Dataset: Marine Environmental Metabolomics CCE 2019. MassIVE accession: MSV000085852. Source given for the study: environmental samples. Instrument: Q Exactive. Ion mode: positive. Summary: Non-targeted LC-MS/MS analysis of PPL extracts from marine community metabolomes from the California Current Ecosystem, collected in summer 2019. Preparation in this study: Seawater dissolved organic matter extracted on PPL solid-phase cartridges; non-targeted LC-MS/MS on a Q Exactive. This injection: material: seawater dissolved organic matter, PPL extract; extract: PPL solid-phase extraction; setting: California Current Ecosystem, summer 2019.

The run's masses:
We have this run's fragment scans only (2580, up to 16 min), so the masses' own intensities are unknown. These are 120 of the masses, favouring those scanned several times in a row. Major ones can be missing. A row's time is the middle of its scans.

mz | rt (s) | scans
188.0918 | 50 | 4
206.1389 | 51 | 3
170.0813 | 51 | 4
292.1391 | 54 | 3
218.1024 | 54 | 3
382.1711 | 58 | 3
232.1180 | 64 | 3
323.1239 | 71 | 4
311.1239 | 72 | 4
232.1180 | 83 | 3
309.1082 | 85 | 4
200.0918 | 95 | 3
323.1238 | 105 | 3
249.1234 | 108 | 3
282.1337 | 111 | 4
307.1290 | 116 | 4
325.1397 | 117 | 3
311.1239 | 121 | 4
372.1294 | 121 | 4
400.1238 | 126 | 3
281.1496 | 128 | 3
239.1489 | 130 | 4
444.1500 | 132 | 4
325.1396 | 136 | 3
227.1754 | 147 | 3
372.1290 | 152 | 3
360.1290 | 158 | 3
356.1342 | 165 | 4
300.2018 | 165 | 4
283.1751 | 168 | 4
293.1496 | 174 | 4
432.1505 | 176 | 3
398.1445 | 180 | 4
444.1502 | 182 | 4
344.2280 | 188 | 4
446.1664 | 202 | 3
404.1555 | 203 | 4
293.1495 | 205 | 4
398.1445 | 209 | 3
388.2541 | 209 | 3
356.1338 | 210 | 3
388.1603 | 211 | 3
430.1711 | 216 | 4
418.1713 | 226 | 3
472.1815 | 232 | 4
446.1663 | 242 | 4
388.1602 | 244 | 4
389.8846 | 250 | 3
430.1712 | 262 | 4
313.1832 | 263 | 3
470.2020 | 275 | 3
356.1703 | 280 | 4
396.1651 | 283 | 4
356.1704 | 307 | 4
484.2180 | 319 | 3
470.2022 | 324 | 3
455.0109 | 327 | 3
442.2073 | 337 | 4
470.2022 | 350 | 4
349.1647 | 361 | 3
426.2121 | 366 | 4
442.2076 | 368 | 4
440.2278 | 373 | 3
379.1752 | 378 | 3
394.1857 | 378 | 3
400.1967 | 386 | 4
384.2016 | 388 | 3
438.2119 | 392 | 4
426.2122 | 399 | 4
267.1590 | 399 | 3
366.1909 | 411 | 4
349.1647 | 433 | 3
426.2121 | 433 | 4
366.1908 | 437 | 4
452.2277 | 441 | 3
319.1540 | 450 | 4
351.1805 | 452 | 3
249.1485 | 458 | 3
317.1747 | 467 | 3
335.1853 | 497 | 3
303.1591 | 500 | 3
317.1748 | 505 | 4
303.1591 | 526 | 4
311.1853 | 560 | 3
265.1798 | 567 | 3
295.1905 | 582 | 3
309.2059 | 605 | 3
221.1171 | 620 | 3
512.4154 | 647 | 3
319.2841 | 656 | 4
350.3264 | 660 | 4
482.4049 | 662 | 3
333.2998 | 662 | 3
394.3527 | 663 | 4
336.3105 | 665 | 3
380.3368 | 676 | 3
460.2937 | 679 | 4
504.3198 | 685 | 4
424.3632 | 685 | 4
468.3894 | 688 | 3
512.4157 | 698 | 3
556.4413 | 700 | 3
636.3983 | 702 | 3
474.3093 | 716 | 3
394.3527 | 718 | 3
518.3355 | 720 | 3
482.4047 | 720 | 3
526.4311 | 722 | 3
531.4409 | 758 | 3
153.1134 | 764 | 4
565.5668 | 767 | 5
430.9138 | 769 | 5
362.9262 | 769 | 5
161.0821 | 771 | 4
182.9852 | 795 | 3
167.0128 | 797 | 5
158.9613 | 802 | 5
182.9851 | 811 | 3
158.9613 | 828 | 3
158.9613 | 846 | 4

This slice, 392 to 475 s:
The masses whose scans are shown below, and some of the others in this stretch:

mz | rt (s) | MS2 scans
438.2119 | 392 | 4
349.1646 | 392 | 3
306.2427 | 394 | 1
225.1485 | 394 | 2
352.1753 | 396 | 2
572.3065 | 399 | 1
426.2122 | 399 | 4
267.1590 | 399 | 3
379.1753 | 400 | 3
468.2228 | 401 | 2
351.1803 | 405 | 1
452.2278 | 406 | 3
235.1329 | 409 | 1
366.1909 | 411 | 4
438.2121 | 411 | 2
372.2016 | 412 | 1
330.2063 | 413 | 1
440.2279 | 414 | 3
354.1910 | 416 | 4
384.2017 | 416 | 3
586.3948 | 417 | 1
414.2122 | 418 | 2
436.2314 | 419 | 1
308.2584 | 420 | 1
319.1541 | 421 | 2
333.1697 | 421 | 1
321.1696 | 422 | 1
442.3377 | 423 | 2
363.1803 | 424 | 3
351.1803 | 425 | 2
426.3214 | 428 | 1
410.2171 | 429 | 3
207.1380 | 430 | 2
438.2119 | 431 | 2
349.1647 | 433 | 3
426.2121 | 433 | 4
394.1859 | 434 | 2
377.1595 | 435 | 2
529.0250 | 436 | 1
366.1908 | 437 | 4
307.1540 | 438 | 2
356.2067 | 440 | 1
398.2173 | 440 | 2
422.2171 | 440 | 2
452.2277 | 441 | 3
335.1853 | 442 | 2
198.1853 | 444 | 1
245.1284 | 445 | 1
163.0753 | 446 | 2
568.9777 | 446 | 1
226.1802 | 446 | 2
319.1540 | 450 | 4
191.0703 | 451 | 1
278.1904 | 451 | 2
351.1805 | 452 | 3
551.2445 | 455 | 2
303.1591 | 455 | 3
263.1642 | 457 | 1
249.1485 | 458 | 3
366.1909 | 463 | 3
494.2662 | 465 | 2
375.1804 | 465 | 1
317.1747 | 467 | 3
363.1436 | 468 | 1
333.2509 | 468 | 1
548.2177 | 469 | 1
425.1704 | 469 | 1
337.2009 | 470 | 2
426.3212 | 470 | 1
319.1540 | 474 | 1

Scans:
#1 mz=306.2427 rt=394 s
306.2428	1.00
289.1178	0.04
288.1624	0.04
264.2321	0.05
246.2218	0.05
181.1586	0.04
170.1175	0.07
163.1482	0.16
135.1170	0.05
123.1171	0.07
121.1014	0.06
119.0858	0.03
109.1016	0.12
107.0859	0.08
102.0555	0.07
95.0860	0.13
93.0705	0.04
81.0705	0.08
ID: The ion is C19H32NO2+.
Peaks: 81.0705: C6H9+; 93.0705: C7H9+; 95.0860: C7H11+; 102.0555: C4H8NO2+; 107.0859: C8H11+; 109.1016: C8H13+; 119.0858: C9H11+; 121.1014: C9H13+; 123.1171: C9H15+; 135.1170: C10H15+; 163.1482: C12H19+; 170.1175: C9H16NO2+; 181.1586: C12H21O+; 246.2218: C17H28N+ (loss of C2H4O2); 264.2321: C17H30NO+ (loss of C2H2O); 306.2428: C19H32NO2+ (precursor)

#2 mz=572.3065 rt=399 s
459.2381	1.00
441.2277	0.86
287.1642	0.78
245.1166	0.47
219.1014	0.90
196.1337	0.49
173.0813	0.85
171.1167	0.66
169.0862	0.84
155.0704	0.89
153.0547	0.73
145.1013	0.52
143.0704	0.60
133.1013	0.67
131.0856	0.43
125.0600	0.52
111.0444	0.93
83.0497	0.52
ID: The ion is C28H46NO11+.
Peaks: 83.0497: C5H7O+; 111.0444: C6H7O2+; 125.0600: C7H9O2+; 131.0856: C10H11+; 143.0704: C7H11O3+; 153.0547: C8H9O3+; 155.0704: C8H11O3+; 169.0862: C9H13O3+; 171.1167: C13H15+; 173.0813: C8H13O4+; 196.1337: C11H18NO2+; 219.1014: C13H15O3+; 287.1642: C18H23O3+; 441.2277: C26H33O6+; 459.2381: C26H35O7+

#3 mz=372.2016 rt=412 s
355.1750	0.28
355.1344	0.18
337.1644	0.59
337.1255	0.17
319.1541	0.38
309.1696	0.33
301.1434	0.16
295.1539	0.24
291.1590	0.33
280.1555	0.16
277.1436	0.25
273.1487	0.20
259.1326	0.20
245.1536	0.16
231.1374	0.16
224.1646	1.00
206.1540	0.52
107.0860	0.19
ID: The ion is C18H30NO7+.
Peaks: 107.0860: C8H11+; 206.1540: C13H20NO+; 224.1646: C13H22NO2+; 245.1536: C16H21O2+; 273.1487: C17H21O3+; 277.1436: C16H21O4+; 280.1555: C15H22NO4+ (loss of C3H8O3); 301.1434: C18H21O4+; 309.1696: C17H25O5+ (loss of CH5NO2); 319.1541: C18H23O5+ (loss of 2 H2O + NH3)

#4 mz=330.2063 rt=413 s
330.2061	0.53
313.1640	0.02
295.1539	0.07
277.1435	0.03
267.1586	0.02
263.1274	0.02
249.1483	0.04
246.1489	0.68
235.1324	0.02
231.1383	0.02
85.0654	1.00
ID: Ion C20H28NO3+, likely [M+H]+ of C20H27NO3; structure open.
Peaks: 85.0654: C5H9O+; 246.1489: C15H20NO2+ (loss of C5H8O); 330.2061: C20H28NO3+ (precursor)

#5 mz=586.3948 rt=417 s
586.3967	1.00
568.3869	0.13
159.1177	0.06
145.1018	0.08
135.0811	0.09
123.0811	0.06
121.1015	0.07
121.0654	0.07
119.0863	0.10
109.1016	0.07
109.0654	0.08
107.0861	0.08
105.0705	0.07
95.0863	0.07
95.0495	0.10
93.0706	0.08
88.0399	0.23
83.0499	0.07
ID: Best ion formula, uncertain: C31H56NO9+.
Peaks: 83.0499: C5H7O+; 88.0399: C3H6NO2+; 93.0706: C7H9+; 95.0495: C6H7O+; 95.0863: C7H11+; 105.0705: C8H9+; 107.0861: C8H11+; 109.0654: C7H9O+; 109.1016: C8H13+; 119.0863: C9H11+; 121.0654: C8H9O+; 121.1015: C9H13+; 123.0811: C8H11O+; 135.0811: C9H11O+; 159.1177: C12H15+; 568.3869: C31H54NO8+ (loss of H2O); 586.3967: C31H56NO9+ (precursor)

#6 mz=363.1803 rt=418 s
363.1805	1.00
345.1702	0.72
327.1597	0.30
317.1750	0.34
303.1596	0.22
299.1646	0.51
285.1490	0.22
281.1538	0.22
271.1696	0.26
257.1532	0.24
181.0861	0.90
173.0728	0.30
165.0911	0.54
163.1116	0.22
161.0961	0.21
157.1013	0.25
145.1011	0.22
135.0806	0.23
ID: The ion is C20H27O6+. Class: Prenol lipids.
Peaks: 135.0806: C9H11O+; 157.1013: C12H13+; 161.0961: C11H13O+; 163.1116: C11H15O+; 165.0911: C10H13O2+; 181.0861: C10H13O3+; 271.1696: C18H23O2+ (loss of C2H4O4); 281.1538: C19H21O2+; 285.1490: C18H21O3+ (loss of C2H6O3); 299.1646: C19H23O3+ (loss of CH2O2 + H2O); 303.1596: C18H23O4+ (loss of C2H4O2); 317.1750: C19H25O4+ (loss of CH2O2); 327.1597: C20H23O4+ (loss of 2 H2O); 345.1702: C20H25O5+ (loss of H2O); 363.1805: C20H27O6+ (precursor)

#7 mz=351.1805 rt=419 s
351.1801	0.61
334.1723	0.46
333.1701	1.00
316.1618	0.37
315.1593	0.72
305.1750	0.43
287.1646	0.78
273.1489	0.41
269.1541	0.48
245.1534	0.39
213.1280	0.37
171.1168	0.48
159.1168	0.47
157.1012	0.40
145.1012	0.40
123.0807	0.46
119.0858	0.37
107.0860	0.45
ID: The ion is C19H27O6+.
Peaks: 107.0860: C8H11+; 119.0858: C9H11+; 123.0807: C8H11O+; 157.1012: C12H13+; 159.1168: C12H15+; 171.1168: C13H15+; 213.1280: C15H17O+; 245.1534: C16H21O2+; 269.1541: C18H21O2+; 273.1489: C17H21O3+ (loss of C2H6O3); 287.1646: C18H23O3+ (loss of CH2O2 + H2O); 305.1750: C18H25O4+ (loss of CH2O2); 315.1593: C19H23O4+ (loss of 2 H2O); 333.1701: C19H25O5+ (loss of H2O); 351.1801: C19H27O6+ (precursor)

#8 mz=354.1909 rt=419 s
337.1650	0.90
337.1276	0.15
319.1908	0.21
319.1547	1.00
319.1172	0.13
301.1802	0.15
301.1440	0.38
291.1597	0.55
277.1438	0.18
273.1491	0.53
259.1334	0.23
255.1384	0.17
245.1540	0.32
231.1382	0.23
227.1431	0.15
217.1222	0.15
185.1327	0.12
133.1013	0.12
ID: Ion C18H28NO6+, likely [M+NH4]+ of C18H24O6; structure open.
Peaks: 185.1327: C14H17+; 217.1222: C14H17O2+; 227.1431: C16H19O+; 231.1382: C15H19O2+; 245.1540: C16H21O2+; 255.1384: C17H19O2+; 259.1334: C16H19O3+; 273.1491: C17H21O3+; 277.1438: C16H21O4+ (loss of C2H7NO2); 291.1597: C17H23O4+ (loss of CH5NO2); 301.1440: C18H21O4+ (loss of 2 H2O + NH3); 319.1547: C18H23O5+ (loss of H2O + NH3); 337.1650: C18H25O6+ (loss of NH3)

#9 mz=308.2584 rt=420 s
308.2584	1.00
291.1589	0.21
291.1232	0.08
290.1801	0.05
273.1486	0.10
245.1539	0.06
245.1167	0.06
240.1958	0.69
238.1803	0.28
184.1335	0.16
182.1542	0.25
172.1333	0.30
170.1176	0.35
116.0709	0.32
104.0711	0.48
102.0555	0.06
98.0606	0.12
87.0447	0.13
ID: The ion is C19H34NO2+.
Peaks: 87.0447: C4H7O2+; 98.0606: C5H8NO+; 102.0555: C4H8NO2+; 104.0711: C4H10NO2+; 116.0709: C5H10NO2+; 170.1176: C9H16NO2+; 172.1333: C9H18NO2+; 182.1542: C11H20NO+; 184.1335: C10H18NO2+; 238.1803: C14H24NO2+ (loss of C5H10); 240.1958: C14H26NO2+ (loss of C5H8); 308.2584: C19H34NO2+ (precursor)

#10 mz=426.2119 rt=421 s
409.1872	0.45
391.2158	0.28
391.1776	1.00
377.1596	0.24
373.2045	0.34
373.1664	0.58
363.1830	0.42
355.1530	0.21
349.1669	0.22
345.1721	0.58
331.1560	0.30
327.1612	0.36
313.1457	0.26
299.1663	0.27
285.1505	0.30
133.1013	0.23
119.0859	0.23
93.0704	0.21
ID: Ion C21H32NO8+, likely [M+NH4]+ of C21H28O8; structure open.
Peaks: 93.0704: C7H9+; 119.0859: C9H11+; 285.1505: C18H21O3+; 327.1612: C20H23O4+; 331.1560: C19H23O5+; 349.1669: C19H25O6+ (loss of C2H7NO2); 373.1664: C21H25O6+ (loss of 2 H2O + NH3); 377.1596: C20H25O7+; 391.1776: C21H27O7+ (loss of H2O + NH3); 409.1872: C21H29O8+ (loss of NH3)

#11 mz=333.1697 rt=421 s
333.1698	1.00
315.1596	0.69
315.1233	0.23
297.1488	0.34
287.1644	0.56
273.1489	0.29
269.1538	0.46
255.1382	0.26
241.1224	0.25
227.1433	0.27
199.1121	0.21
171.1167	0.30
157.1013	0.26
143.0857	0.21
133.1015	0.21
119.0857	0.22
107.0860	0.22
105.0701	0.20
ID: The ion is C19H25O5+.
Peaks: 105.0701: C8H9+; 107.0860: C8H11+; 119.0857: C9H11+; 143.0857: C11H11+; 157.1013: C12H13+; 171.1167: C13H15+; 199.1121: C14H15O+; 227.1433: C16H19O+; 241.1224: C16H17O2+ (loss of C3H8O3); 255.1382: C17H19O2+ (loss of C2H6O3); 269.1538: C18H21O2+ (loss of CH2O2 + H2O); 273.1489: C17H21O3+ (loss of C2H4O2); 287.1644: C18H23O3+ (loss of CH2O2); 297.1488: C19H21O3+ (loss of 2 H2O); 315.1596: C19H23O4+ (loss of H2O); 333.1698: C19H25O5+ (precursor)

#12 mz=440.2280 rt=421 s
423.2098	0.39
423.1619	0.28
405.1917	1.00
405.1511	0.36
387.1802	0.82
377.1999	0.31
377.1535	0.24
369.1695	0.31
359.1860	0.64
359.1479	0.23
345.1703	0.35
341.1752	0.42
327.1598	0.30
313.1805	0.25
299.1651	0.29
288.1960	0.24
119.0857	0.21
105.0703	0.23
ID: The ion is C22H34NO8+.
Peaks: 105.0703: C8H9+; 119.0857: C9H11+; 288.1960: C18H26NO2+; 299.1651: C19H23O3+; 313.1805: C20H25O3+; 327.1598: C20H23O4+; 341.1752: C21H25O4+; 345.1703: C20H25O5+; 359.1860: C21H27O5+; 387.1802: C22H27O6+ (loss of 2 H2O + NH3); 405.1917: C22H29O7+ (loss of H2O + NH3)

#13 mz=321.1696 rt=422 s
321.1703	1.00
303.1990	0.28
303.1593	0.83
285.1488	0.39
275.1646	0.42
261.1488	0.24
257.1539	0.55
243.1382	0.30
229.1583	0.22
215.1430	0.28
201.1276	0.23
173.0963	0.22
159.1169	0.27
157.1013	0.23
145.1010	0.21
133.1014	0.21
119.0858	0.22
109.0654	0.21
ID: The ion is C18H25O5+.
Peaks: 109.0654: C7H9O+; 119.0858: C9H11+; 157.1013: C12H13+; 159.1169: C12H15+; 173.0963: C12H13O+; 201.1276: C14H17O+; 215.1430: C15H19O+; 243.1382: C16H19O2+ (loss of C2H6O3); 257.1539: C17H21O2+ (loss of CH2O2 + H2O); 261.1488: C16H21O3+ (loss of C2H4O2); 275.1646: C17H23O3+ (loss of CH2O2); 285.1488: C18H21O3+ (loss of 2 H2O); 303.1593: C18H23O4+ (loss of H2O); 321.1703: C18H25O5+ (precursor)

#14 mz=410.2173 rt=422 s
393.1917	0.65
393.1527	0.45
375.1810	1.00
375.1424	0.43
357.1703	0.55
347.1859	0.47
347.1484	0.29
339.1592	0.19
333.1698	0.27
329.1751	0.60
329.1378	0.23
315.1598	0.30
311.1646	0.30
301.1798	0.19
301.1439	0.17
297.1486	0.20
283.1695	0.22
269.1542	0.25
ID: Ion C21H32NO7+, likely [M+NH4]+ of C21H28O7; structure open.
Peaks: 269.1542: C18H21O2+; 283.1695: C19H23O2+; 297.1486: C19H21O3+; 301.1439: C18H21O4+; 301.1798: C19H25O3+; 311.1646: C20H23O3+; 315.1598: C19H23O4+; 329.1751: C20H25O4+; 333.1698: C19H25O5+ (loss of C2H7NO2); 339.1592: C21H23O4+; 347.1859: C20H27O5+ (loss of CH5NO2); 357.1703: C21H25O5+ (loss of 2 H2O + NH3); 375.1810: C21H27O6+ (loss of H2O + NH3); 393.1917: C21H29O7+ (loss of NH3)

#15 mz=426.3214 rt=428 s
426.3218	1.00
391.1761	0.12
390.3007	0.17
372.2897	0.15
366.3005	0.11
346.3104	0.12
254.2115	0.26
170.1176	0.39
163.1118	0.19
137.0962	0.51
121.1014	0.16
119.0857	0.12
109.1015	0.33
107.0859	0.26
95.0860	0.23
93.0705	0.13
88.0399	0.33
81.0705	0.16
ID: The ion is C24H44NO5+.
Peaks: 81.0705: C6H9+; 88.0399: C3H6NO2+; 93.0705: C7H9+; 95.0860: C7H11+; 107.0859: C8H11+; 109.1015: C8H13+; 119.0857: C9H11+; 121.1014: C9H13+; 137.0962: C9H13O+; 163.1118: C11H15O+; 170.1176: C9H16NO2+; 254.2115: C15H28NO2+; 346.3104: C23H40NO+ (loss of CH4O4); 366.3005: C22H40NO3+ (loss of C2H4O2); 372.2897: C24H38NO2+ (loss of 3 H2O); 390.3007: C24H40NO3+ (loss of 2 H2O); 426.3218: C24H44NO5+ (precursor)

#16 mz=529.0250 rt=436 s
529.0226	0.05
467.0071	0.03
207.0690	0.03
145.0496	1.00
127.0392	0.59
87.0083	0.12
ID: Precursor ion composition C23H13O15+; no structure assigned.
Peaks: 87.0083: C3H3O3+; 529.0226: C23H13O15+ (precursor)

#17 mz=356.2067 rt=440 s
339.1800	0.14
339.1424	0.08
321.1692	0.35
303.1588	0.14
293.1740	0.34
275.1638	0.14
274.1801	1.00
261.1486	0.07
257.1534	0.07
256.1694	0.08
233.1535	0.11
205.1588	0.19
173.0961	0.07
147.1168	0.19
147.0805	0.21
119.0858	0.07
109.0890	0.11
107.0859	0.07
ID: Best ion formula, uncertain: C18H30NO6+.
Peaks: 107.0859: C8H11+; 119.0858: C9H11+; 147.0805: C10H11O+; 147.1168: C11H15+; 173.0961: C12H13O+; 205.1588: C14H21O+; 233.1535: C15H21O2+; 261.1486: C16H21O3+; 274.1801: C17H24NO2+

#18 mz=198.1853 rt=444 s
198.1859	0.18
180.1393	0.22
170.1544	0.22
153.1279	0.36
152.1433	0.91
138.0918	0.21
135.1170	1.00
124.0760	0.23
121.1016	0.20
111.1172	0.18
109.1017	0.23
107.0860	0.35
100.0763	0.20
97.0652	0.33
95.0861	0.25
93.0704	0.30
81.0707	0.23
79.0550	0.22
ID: Ion C12H24NO+, likely [M+H]+ of C12H23NO; structure open.
Peaks: 79.0550: C6H7+; 81.0707: C6H9+; 93.0704: C7H9+; 95.0861: C7H11+; 97.0652: C6H9O+; 100.0763: C5H10NO+ (loss of C7H14); 107.0860: C8H11+; 109.1017: C8H13+ (loss of C4H11NO); 111.1172: C8H15+ (loss of C4H9NO); 121.1016: C9H13+; 135.1170: C10H15+; 152.1433: C10H18N+ (loss of C2H6O); 153.1279: C10H17O+ (loss of C2H7N); 170.1544: C10H20NO+ (loss of C2H4); 198.1859: C12H24NO+ (precursor)

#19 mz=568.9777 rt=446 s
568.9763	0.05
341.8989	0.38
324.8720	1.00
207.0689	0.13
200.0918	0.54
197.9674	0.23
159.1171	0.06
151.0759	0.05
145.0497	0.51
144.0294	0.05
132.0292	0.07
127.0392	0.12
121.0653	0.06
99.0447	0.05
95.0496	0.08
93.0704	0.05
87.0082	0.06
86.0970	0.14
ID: By mass alone: 159.1171 C12H15+, 151.0759 C9H11O2+, 127.0392 C6H7O3+, 121.0653 C8H9O+, 95.0496 C6H7O+, 93.0704 C7H9+, 87.0082 C3H3O3+, 86.0970 C5H12N+.

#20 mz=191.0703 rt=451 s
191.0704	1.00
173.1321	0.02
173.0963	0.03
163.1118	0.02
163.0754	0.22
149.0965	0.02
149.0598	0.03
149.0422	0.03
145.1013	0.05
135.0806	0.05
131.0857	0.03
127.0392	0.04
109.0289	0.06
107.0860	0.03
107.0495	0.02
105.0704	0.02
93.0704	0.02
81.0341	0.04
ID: Best ion formula, uncertain: C11H11O3+.
Peaks: 81.0341: C5H5O+; 93.0704: C7H9+ (loss of C4H2O3); 105.0704: C8H9+ (loss of C3H2O3); 107.0495: C7H7O+ (loss of C4H4O2); 107.0860: C8H11+ (loss of C3O3); 109.0289: C6H5O2+ (loss of C5H6O); 127.0392: C6H7O3+ (loss of C5H4); 135.0806: C9H11O+ (loss of C2O2); 149.0598: C9H9O2+ (loss of C2H2O); 163.0754: C10H11O2+ (loss of CO); 191.0704: C11H11O3+ (precursor)

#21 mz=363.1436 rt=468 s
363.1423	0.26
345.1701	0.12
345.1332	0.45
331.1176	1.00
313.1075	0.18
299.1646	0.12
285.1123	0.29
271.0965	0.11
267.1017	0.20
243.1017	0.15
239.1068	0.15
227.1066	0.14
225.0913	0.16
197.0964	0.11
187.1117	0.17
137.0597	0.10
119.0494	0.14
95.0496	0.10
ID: Ion C19H23O7+, likely [M+H]+ of C19H22O7; structure open.
Peaks: 95.0496: C6H7O+; 119.0494: C8H7O+; 137.0597: C8H9O2+; 187.1117: C13H15O+; 197.0964: C14H13O+; 225.0913: C15H13O2+; 227.1066: C15H15O2+; 239.1068: C16H15O2+; 243.1017: C15H15O3+; 267.1017: C17H15O3+; 271.0965: C16H15O4+ (loss of C3H8O3); 285.1123: C17H17O4+ (loss of C2H6O3); 313.1075: C18H17O5+; 331.1176: C18H19O6+ (loss of CH4O); 363.1423: C19H23O7+ (precursor)

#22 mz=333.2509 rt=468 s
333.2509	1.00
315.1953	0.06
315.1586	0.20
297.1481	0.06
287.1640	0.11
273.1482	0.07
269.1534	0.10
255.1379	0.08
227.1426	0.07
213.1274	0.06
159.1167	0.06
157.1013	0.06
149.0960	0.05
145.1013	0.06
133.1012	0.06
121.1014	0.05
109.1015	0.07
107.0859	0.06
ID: The ion is C18H34N2NaO2+. This ion alone may not settle the call.

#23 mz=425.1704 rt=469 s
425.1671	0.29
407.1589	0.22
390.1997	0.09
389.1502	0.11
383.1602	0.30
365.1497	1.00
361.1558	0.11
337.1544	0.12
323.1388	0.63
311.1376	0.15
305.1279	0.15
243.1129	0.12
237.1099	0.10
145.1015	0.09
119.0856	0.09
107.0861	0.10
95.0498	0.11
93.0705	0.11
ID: Ion C23H25N2O6+, likely [M+H]+ of C23H24N2O6; structure open.
Peaks: 93.0705: C7H9+; 95.0498: C6H7O+; 107.0861: C8H11+; 119.0856: C9H11+; 237.1099: C8H17N2O6+; 243.1129: C14H15N2O2+; 305.1279: C16H19NO5+•; 311.1376: C15H21NO6+•; 361.1558: C22H21N2O3+ (loss of CH2O2 + H2O); 365.1497: C21H21N2O4+ (loss of C2H4O2); 383.1602: C21H23N2O5+ (loss of C2H2O); 389.1502: C23H21N2O4+ (loss of 2 H2O); 425.1671: C23H25N2O6+ (precursor)

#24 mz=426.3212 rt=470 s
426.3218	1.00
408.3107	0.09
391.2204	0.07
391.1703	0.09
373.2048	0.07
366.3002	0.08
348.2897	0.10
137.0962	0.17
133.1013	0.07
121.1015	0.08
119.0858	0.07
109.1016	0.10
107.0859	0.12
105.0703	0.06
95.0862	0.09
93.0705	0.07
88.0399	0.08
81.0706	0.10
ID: Ion C24H44NO5+, likely [M+H]+ of C24H43NO5; structure open.
Peaks: 81.0706: C6H9+; 88.0399: C3H6NO2+; 93.0705: C7H9+; 95.0862: C7H11+; 105.0703: C8H9+; 107.0859: C8H11+; 109.1016: C8H13+; 119.0858: C9H11+; 121.1015: C9H13+; 137.0962: C9H13O+; 348.2897: C22H38NO2+ (loss of C2H6O3); 426.3218: C24H44NO5+ (precursor)

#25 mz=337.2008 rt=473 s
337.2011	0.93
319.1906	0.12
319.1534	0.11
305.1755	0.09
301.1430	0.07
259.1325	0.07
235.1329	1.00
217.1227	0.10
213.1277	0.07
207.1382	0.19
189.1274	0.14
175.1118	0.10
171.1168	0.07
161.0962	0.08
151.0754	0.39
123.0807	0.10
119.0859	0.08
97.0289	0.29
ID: The ion is C19H29O5+.
Peaks: 97.0289: C5H5O2+; 119.0859: C9H11+; 123.0807: C8H11O+; 151.0754: C9H11O2+; 161.0962: C11H13O+; 171.1168: C13H15+; 175.1118: C12H15O+; 189.1274: C13H17O+; 207.1382: C13H19O2+; 217.1227: C14H17O2+; 235.1329: C14H19O3+; 305.1755: C18H25O4+ (loss of CH4O); 319.1906: C19H27O4+ (loss of H2O); 337.2011: C19H29O5+ (precursor)

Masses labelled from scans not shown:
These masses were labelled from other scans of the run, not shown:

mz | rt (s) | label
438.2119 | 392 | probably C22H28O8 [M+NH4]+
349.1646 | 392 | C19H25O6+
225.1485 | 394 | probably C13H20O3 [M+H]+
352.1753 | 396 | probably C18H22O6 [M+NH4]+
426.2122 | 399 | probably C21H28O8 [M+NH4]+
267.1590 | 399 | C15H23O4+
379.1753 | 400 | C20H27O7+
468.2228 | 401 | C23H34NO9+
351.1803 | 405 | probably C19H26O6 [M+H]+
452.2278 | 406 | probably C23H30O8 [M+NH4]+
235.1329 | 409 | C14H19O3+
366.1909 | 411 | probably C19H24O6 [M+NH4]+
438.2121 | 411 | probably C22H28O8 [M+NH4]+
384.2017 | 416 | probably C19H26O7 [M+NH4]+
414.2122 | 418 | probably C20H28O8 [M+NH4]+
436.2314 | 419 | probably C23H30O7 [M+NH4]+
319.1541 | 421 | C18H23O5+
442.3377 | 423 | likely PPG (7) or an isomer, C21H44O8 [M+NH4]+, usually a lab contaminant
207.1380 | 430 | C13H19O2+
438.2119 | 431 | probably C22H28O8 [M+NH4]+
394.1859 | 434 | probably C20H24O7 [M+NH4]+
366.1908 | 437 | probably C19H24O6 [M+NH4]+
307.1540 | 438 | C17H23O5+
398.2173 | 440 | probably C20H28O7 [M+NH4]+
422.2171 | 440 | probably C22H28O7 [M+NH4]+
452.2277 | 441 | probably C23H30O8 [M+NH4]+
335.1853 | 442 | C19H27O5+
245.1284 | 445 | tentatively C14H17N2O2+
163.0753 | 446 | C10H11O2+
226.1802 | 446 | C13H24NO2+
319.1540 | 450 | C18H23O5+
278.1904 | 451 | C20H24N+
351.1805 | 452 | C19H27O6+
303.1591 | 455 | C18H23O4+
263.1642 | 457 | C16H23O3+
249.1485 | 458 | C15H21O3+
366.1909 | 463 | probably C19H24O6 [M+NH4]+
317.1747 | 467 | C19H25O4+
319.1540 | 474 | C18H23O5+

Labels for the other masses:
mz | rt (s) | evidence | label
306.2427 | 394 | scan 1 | C19H32NO2+
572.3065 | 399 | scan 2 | C28H46NO11+
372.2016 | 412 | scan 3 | C18H30NO7+
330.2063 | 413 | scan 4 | probably C20H27NO3 [M+H]+
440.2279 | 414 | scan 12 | C22H34NO8+
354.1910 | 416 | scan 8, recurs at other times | probably C18H24O6 [M+NH4]+ (perhaps background, or a peak's tail)
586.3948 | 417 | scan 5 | tentatively C31H56NO9+
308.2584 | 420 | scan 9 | C19H34NO2+
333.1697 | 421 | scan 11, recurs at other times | C19H25O5+ (perhaps background, or a peak's tail)
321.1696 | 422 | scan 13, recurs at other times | C18H25O5+ (perhaps background, or a peak's tail)
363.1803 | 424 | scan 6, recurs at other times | C20H27O6+ (perhaps background, or a peak's tail)
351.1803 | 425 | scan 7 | C19H27O6+
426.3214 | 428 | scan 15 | C24H44NO5+
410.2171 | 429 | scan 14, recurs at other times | probably C21H28O7 [M+NH4]+ (perhaps background, or a peak's tail)
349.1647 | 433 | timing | probably [M+H]+ of the molecule that gives 366.1908 (C19H24O6)
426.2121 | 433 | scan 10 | probably C21H28O8 [M+NH4]+
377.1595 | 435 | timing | probably [M+H]+ of the molecule that gives 394.1859 (C20H24O7)
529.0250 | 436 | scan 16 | C23H13O15+
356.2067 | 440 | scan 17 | tentatively C18H30NO6+
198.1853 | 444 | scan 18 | probably C12H23NO [M+H]+
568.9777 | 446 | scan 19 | unlabelled
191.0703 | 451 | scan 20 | tentatively C11H11O3+
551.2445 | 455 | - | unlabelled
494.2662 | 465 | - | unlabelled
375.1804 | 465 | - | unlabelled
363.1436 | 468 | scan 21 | probably C19H22O7 [M+H]+
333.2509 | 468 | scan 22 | probably C18H34N2NaO2+
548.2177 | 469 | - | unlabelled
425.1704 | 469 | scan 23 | probably C23H24N2O6 [M+H]+
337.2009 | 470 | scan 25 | C19H29O5+
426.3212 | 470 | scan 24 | probably C24H43NO5 [M+H]+

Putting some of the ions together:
- At 434 s, 2 masses probably come from one molecule, C20H24O7: 394.1859 [M+NH4]+ and 377.1595 [M+H]+.
- At 437 s, 2 masses probably come from one molecule, C19H24O6: 366.1908 [M+NH4]+ and 349.1647 [M+H]+.